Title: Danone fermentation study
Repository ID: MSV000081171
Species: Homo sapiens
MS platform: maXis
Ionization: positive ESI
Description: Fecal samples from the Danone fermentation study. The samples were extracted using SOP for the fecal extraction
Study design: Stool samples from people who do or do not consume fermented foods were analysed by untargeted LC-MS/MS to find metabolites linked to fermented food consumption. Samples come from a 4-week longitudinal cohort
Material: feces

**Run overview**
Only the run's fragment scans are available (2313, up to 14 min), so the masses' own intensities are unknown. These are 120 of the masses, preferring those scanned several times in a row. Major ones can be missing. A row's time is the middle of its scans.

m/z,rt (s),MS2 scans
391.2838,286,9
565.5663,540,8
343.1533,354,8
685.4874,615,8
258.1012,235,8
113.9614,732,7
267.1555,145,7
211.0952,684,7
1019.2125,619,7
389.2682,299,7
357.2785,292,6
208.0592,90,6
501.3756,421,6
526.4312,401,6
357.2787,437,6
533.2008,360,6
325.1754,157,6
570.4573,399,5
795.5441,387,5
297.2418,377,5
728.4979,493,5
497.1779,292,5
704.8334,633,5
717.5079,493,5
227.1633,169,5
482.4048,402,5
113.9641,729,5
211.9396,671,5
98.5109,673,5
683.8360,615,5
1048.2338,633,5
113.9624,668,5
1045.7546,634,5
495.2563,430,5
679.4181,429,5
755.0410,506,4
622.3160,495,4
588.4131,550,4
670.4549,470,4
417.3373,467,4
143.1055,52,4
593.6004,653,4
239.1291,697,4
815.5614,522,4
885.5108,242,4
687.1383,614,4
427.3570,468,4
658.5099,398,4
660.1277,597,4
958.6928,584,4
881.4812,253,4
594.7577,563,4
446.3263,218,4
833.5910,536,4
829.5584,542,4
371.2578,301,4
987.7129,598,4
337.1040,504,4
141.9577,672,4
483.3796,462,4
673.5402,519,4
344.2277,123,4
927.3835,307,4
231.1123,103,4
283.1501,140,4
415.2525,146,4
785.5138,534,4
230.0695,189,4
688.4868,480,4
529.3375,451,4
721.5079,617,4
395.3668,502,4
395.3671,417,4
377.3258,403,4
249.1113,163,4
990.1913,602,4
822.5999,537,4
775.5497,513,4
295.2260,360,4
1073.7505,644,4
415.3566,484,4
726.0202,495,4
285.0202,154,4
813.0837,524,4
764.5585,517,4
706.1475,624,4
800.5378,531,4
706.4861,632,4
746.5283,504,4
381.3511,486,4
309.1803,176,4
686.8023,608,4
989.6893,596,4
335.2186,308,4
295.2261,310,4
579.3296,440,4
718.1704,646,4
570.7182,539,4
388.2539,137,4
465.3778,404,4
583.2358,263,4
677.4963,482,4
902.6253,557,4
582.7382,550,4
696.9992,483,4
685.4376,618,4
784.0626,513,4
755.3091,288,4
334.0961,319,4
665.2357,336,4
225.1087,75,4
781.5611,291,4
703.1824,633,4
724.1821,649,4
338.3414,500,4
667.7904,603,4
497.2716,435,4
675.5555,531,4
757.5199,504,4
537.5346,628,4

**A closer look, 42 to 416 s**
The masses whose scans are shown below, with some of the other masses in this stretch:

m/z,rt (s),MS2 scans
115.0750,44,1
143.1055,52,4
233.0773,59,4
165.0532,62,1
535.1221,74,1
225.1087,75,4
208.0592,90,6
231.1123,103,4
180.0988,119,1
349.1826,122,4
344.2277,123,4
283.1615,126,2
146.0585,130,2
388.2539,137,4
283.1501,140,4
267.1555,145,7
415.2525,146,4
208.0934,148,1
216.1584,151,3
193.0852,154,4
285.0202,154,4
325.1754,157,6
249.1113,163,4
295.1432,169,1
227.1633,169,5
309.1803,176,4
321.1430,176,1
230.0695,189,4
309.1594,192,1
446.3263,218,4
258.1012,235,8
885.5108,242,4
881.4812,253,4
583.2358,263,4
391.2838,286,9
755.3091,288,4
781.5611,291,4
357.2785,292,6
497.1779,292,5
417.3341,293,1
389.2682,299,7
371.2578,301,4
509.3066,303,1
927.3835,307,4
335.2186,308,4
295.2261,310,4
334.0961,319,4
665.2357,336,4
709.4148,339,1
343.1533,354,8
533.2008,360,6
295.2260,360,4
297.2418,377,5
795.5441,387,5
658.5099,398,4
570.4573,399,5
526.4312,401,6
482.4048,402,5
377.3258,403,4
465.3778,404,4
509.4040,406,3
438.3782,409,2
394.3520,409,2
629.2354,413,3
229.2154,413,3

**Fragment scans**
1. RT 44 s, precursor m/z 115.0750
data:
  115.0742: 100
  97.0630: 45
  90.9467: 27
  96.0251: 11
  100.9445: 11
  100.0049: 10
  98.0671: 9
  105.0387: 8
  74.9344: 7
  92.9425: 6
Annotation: Ion formula C6H11O2+; adduct and structure open. A better scan would help confirm this.

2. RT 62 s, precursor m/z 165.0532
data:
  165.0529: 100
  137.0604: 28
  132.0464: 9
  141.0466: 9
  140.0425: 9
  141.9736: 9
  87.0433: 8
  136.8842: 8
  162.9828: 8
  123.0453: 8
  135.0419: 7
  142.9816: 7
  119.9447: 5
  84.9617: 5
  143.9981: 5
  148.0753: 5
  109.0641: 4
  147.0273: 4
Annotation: Neutral losses: CH2O to 135.0419. Small ions: 109.0641 C7H9O+, 87.0433 C4H7O2+.

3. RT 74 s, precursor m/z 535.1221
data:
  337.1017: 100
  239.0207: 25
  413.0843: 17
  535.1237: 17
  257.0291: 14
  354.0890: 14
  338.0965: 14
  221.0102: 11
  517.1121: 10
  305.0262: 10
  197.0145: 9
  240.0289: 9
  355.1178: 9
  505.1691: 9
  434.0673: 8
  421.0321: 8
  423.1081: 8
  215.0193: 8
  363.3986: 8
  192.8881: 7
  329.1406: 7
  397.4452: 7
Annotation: Ranked ion formulas (unconfirmed): C20H27N2O13S+ 0.08.

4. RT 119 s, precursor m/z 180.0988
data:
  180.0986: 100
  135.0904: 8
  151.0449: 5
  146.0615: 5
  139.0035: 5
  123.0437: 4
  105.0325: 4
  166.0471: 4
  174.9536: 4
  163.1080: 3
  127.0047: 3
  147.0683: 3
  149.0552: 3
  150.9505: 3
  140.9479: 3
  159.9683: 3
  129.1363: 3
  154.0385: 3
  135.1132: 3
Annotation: Tentative composition C8H15NNaO2+. Another ion of the same compound would help confirm this.

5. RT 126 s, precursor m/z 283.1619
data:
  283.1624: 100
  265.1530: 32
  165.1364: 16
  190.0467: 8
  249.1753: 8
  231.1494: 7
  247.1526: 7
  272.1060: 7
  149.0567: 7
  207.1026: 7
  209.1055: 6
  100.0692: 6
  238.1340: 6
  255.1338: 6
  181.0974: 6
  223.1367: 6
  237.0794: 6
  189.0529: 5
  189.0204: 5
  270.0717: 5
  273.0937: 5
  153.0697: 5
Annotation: No annotation.

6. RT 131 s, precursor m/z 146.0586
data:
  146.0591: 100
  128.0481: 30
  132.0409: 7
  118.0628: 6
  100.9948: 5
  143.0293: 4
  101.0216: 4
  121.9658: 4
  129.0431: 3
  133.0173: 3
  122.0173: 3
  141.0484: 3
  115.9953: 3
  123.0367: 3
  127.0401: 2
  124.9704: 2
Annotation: Neutral losses: H2O to 128.0481, CO to 118.0628. Small ions: 128.0481 C9H6N+.

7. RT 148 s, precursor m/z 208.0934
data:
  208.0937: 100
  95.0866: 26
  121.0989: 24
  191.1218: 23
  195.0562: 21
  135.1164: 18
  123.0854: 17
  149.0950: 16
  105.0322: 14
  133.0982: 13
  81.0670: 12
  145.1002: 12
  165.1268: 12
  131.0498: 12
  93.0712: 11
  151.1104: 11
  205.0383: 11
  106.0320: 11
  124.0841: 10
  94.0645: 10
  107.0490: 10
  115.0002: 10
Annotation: Tentative composition C9H15NNaO3+. Another ion of the same compound would help confirm this.

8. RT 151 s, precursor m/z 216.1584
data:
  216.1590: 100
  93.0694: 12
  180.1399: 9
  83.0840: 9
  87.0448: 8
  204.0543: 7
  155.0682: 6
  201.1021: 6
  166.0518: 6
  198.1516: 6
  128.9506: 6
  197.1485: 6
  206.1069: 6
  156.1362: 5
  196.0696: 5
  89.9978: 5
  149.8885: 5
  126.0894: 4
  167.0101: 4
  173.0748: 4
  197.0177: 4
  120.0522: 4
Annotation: Tentative composition C11H22NO3+.

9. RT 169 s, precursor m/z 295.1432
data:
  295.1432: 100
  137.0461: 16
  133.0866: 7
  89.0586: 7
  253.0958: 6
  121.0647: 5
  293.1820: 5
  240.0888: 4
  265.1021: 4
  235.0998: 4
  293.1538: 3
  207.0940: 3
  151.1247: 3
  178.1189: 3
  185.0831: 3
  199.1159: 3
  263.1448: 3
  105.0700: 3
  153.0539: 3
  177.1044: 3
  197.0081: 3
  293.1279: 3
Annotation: Tentative composition C18H19N2O2+.

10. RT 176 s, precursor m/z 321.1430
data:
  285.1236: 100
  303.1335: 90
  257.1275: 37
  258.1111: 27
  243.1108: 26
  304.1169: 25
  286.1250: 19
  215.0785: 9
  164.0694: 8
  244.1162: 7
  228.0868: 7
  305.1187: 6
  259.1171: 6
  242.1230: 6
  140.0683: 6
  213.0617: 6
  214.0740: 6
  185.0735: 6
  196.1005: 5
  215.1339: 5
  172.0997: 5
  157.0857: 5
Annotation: Ion formula C16H21N2O5+; adduct and structure open. Another ion of the same compound would help confirm this.

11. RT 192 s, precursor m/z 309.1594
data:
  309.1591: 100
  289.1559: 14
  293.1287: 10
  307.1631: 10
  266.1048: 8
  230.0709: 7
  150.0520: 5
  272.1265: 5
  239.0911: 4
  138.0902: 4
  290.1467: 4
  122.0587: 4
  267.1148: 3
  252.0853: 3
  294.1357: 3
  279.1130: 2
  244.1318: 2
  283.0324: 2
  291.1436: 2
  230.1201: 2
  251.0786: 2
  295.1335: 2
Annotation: Ion C19H21N2O2+, likely [M+H]+ of C19H20N2O2; structure open.

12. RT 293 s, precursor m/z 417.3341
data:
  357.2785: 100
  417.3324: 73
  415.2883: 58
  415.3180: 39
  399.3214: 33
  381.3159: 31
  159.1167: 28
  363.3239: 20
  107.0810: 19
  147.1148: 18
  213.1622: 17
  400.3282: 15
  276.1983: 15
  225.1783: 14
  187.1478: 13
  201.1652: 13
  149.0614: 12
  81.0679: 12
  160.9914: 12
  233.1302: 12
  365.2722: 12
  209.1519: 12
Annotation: Ion formula C27H45O3+; adduct and structure open. A better scan would help confirm this.

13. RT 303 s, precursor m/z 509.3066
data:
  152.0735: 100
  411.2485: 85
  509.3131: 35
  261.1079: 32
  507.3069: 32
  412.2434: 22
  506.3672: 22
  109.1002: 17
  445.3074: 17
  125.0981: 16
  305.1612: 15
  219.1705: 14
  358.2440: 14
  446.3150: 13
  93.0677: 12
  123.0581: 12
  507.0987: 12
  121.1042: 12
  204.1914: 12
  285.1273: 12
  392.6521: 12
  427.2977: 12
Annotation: Small ions: 109.1002 C8H13+.

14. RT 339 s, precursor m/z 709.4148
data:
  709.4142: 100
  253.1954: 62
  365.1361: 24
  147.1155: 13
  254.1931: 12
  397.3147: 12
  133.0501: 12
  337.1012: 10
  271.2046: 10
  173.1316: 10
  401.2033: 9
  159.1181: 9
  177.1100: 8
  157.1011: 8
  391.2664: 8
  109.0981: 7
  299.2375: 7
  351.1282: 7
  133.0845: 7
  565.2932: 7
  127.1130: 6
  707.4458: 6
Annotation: Small ions: 173.1316 C13H17+, 147.1155 C11H15+.

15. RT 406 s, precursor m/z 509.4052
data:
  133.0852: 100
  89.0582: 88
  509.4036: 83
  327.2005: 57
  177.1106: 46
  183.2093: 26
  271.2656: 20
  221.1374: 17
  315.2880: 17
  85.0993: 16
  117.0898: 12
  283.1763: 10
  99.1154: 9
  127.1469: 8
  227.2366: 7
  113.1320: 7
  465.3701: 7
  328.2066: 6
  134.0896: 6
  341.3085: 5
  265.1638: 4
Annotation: Ion C27H57O8+, likely [M+H]+ of C27H56O8; structure open. Confidence 0.89.
Fragment ions:
  m/z 99.1154 C7H15+
  m/z 113.1320 C8H17+
  m/z 117.0898 C6H13O2+
  m/z 127.1469 C9H19+
  m/z 183.2093 C13H27+
  m/z 315.2880 C19H39O3+
  m/z 509.4036 precursor
Possible structures for C27H56O8 [M+H]+ (probability):
  CCCCCCCCCCCCCOCCOCCOCCOCCOCCOCCOCCO, p=27%
  CC(C)CCCCCCCCCCOCCOCCOCCOCCOCCOCCOCCO, p=11%
  something else, p=62%

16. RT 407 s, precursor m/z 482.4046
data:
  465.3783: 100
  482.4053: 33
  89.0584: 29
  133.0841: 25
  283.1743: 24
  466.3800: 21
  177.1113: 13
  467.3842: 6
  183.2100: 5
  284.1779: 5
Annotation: Tentative composition C25H56NO7+. A better scan would help confirm this.

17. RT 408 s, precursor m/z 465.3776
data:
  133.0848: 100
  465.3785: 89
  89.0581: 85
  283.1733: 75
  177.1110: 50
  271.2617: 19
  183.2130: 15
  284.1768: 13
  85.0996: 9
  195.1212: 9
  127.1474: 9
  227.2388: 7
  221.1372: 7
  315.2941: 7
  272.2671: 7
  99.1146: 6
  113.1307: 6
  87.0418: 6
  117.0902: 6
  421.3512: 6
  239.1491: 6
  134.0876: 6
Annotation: Small ions: 133.0848 C6H13O3+, 127.1474 C9H19+, 117.0902 C6H13O2+.

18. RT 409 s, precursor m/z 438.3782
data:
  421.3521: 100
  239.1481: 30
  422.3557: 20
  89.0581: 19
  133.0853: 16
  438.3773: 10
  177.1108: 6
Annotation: Ion formula C23H52NO6+; adduct and structure open. A better scan would help confirm this.

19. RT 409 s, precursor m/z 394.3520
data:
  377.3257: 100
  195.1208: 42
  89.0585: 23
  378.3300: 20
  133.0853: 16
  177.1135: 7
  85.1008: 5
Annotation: Ion C21H48NO5+, likely [M+NH4]+ of C21H44O5; structure open.

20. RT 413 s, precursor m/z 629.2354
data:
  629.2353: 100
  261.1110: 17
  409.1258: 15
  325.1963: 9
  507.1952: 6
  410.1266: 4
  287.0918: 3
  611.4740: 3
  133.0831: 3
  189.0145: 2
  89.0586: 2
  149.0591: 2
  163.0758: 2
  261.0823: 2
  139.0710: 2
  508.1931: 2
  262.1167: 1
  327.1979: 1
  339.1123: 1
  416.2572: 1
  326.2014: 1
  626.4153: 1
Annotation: Small ions: 89.0586 C4H9O2+.

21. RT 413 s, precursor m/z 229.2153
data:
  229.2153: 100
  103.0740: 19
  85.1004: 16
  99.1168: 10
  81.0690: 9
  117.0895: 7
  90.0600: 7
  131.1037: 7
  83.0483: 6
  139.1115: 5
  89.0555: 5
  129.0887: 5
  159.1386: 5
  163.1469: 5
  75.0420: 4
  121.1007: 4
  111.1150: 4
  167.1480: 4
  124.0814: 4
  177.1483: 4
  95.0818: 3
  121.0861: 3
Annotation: Ion C14H29O2+, likely [M+H]+ of C14H28O2; structure open.

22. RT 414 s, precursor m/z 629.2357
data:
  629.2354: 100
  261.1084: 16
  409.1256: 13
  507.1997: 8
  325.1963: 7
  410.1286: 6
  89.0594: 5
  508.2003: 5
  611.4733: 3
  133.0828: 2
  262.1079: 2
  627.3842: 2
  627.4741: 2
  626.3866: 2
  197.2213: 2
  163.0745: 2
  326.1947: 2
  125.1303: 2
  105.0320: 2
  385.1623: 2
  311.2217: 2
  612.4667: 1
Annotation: Small ions: 89.0594 C4H9O2+.

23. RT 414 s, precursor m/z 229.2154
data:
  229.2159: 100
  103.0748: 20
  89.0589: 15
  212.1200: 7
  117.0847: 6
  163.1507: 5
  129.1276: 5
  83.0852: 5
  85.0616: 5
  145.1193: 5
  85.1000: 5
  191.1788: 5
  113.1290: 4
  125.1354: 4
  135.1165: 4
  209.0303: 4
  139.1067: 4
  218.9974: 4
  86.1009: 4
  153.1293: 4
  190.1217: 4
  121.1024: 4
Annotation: Ion C14H29O2+, likely [M+H]+ of C14H28O2; structure open.

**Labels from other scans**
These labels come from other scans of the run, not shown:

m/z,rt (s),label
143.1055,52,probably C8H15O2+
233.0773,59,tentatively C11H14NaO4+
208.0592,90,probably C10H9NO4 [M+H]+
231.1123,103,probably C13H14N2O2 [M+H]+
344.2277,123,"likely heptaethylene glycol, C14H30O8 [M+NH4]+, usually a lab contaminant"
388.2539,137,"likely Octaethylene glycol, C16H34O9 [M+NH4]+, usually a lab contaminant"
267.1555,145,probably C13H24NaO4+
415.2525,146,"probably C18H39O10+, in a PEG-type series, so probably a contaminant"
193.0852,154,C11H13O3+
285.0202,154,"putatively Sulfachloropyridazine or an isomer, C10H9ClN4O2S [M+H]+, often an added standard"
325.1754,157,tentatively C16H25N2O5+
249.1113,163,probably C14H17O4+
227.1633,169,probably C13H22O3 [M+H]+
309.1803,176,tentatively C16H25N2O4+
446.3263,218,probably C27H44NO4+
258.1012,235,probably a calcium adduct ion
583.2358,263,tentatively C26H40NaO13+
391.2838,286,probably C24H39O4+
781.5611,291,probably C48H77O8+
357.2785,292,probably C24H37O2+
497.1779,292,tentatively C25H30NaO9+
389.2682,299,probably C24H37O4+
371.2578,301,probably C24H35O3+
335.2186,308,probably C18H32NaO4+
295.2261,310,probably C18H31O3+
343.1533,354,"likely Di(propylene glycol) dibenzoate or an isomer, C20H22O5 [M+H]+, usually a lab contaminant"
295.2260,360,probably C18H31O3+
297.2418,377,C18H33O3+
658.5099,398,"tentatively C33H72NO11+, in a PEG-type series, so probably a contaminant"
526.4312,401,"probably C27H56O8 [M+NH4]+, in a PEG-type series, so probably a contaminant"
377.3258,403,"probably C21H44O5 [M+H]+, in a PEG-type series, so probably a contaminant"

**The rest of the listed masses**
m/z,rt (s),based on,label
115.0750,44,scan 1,probably C6H11O2+
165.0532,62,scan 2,unknown
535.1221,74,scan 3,unknown
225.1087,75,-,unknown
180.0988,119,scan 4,tentatively C8H15NNaO2+
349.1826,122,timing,"probably [M+Na]+ of the molecule that gives 344.2277 (likely heptaethylene glycol), usually a lab contaminant"
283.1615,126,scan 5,unknown
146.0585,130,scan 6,unknown
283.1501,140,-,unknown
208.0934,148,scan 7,tentatively C9H15NNaO3+
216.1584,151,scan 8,tentatively C11H22NO3+
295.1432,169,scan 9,tentatively C18H19N2O2+
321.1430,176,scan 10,probably C16H21N2O5+
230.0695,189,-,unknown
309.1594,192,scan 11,probably C19H20N2O2 [M+H]+
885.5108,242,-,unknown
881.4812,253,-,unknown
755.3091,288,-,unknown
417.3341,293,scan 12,probably C27H45O3+
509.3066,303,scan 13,unknown
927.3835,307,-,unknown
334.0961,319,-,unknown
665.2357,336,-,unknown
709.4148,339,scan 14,unknown
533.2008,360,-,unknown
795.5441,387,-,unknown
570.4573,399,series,"probably an ethoxylated polymer, in a series 44.026 Da apart in neutral mass"
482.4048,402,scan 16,"tentatively C25H56NO7+, in a PEG-type series, so probably a contaminant"
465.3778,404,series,"probably an ethoxylated polymer, in a series 44.026 Da apart in neutral mass"
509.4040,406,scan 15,"probably C27H56O8 [M+H]+, in a PEG-type series, so probably a contaminant"
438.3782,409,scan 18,"probably C23H52NO6+, in a PEG-type series, so probably a contaminant"
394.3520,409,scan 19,"probably C21H44O5 [M+NH4]+, in a PEG-type series, so probably a contaminant"
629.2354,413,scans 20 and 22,unknown
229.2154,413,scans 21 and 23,probably C14H28O2 [M+H]+

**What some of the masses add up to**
- At 123 s, 2 masses probably come from one molecule, likely heptaethylene glycol (C14H30O8), usually a lab contaminant: 344.2277 [M+NH4]+ and 349.1826 [M+Na]+.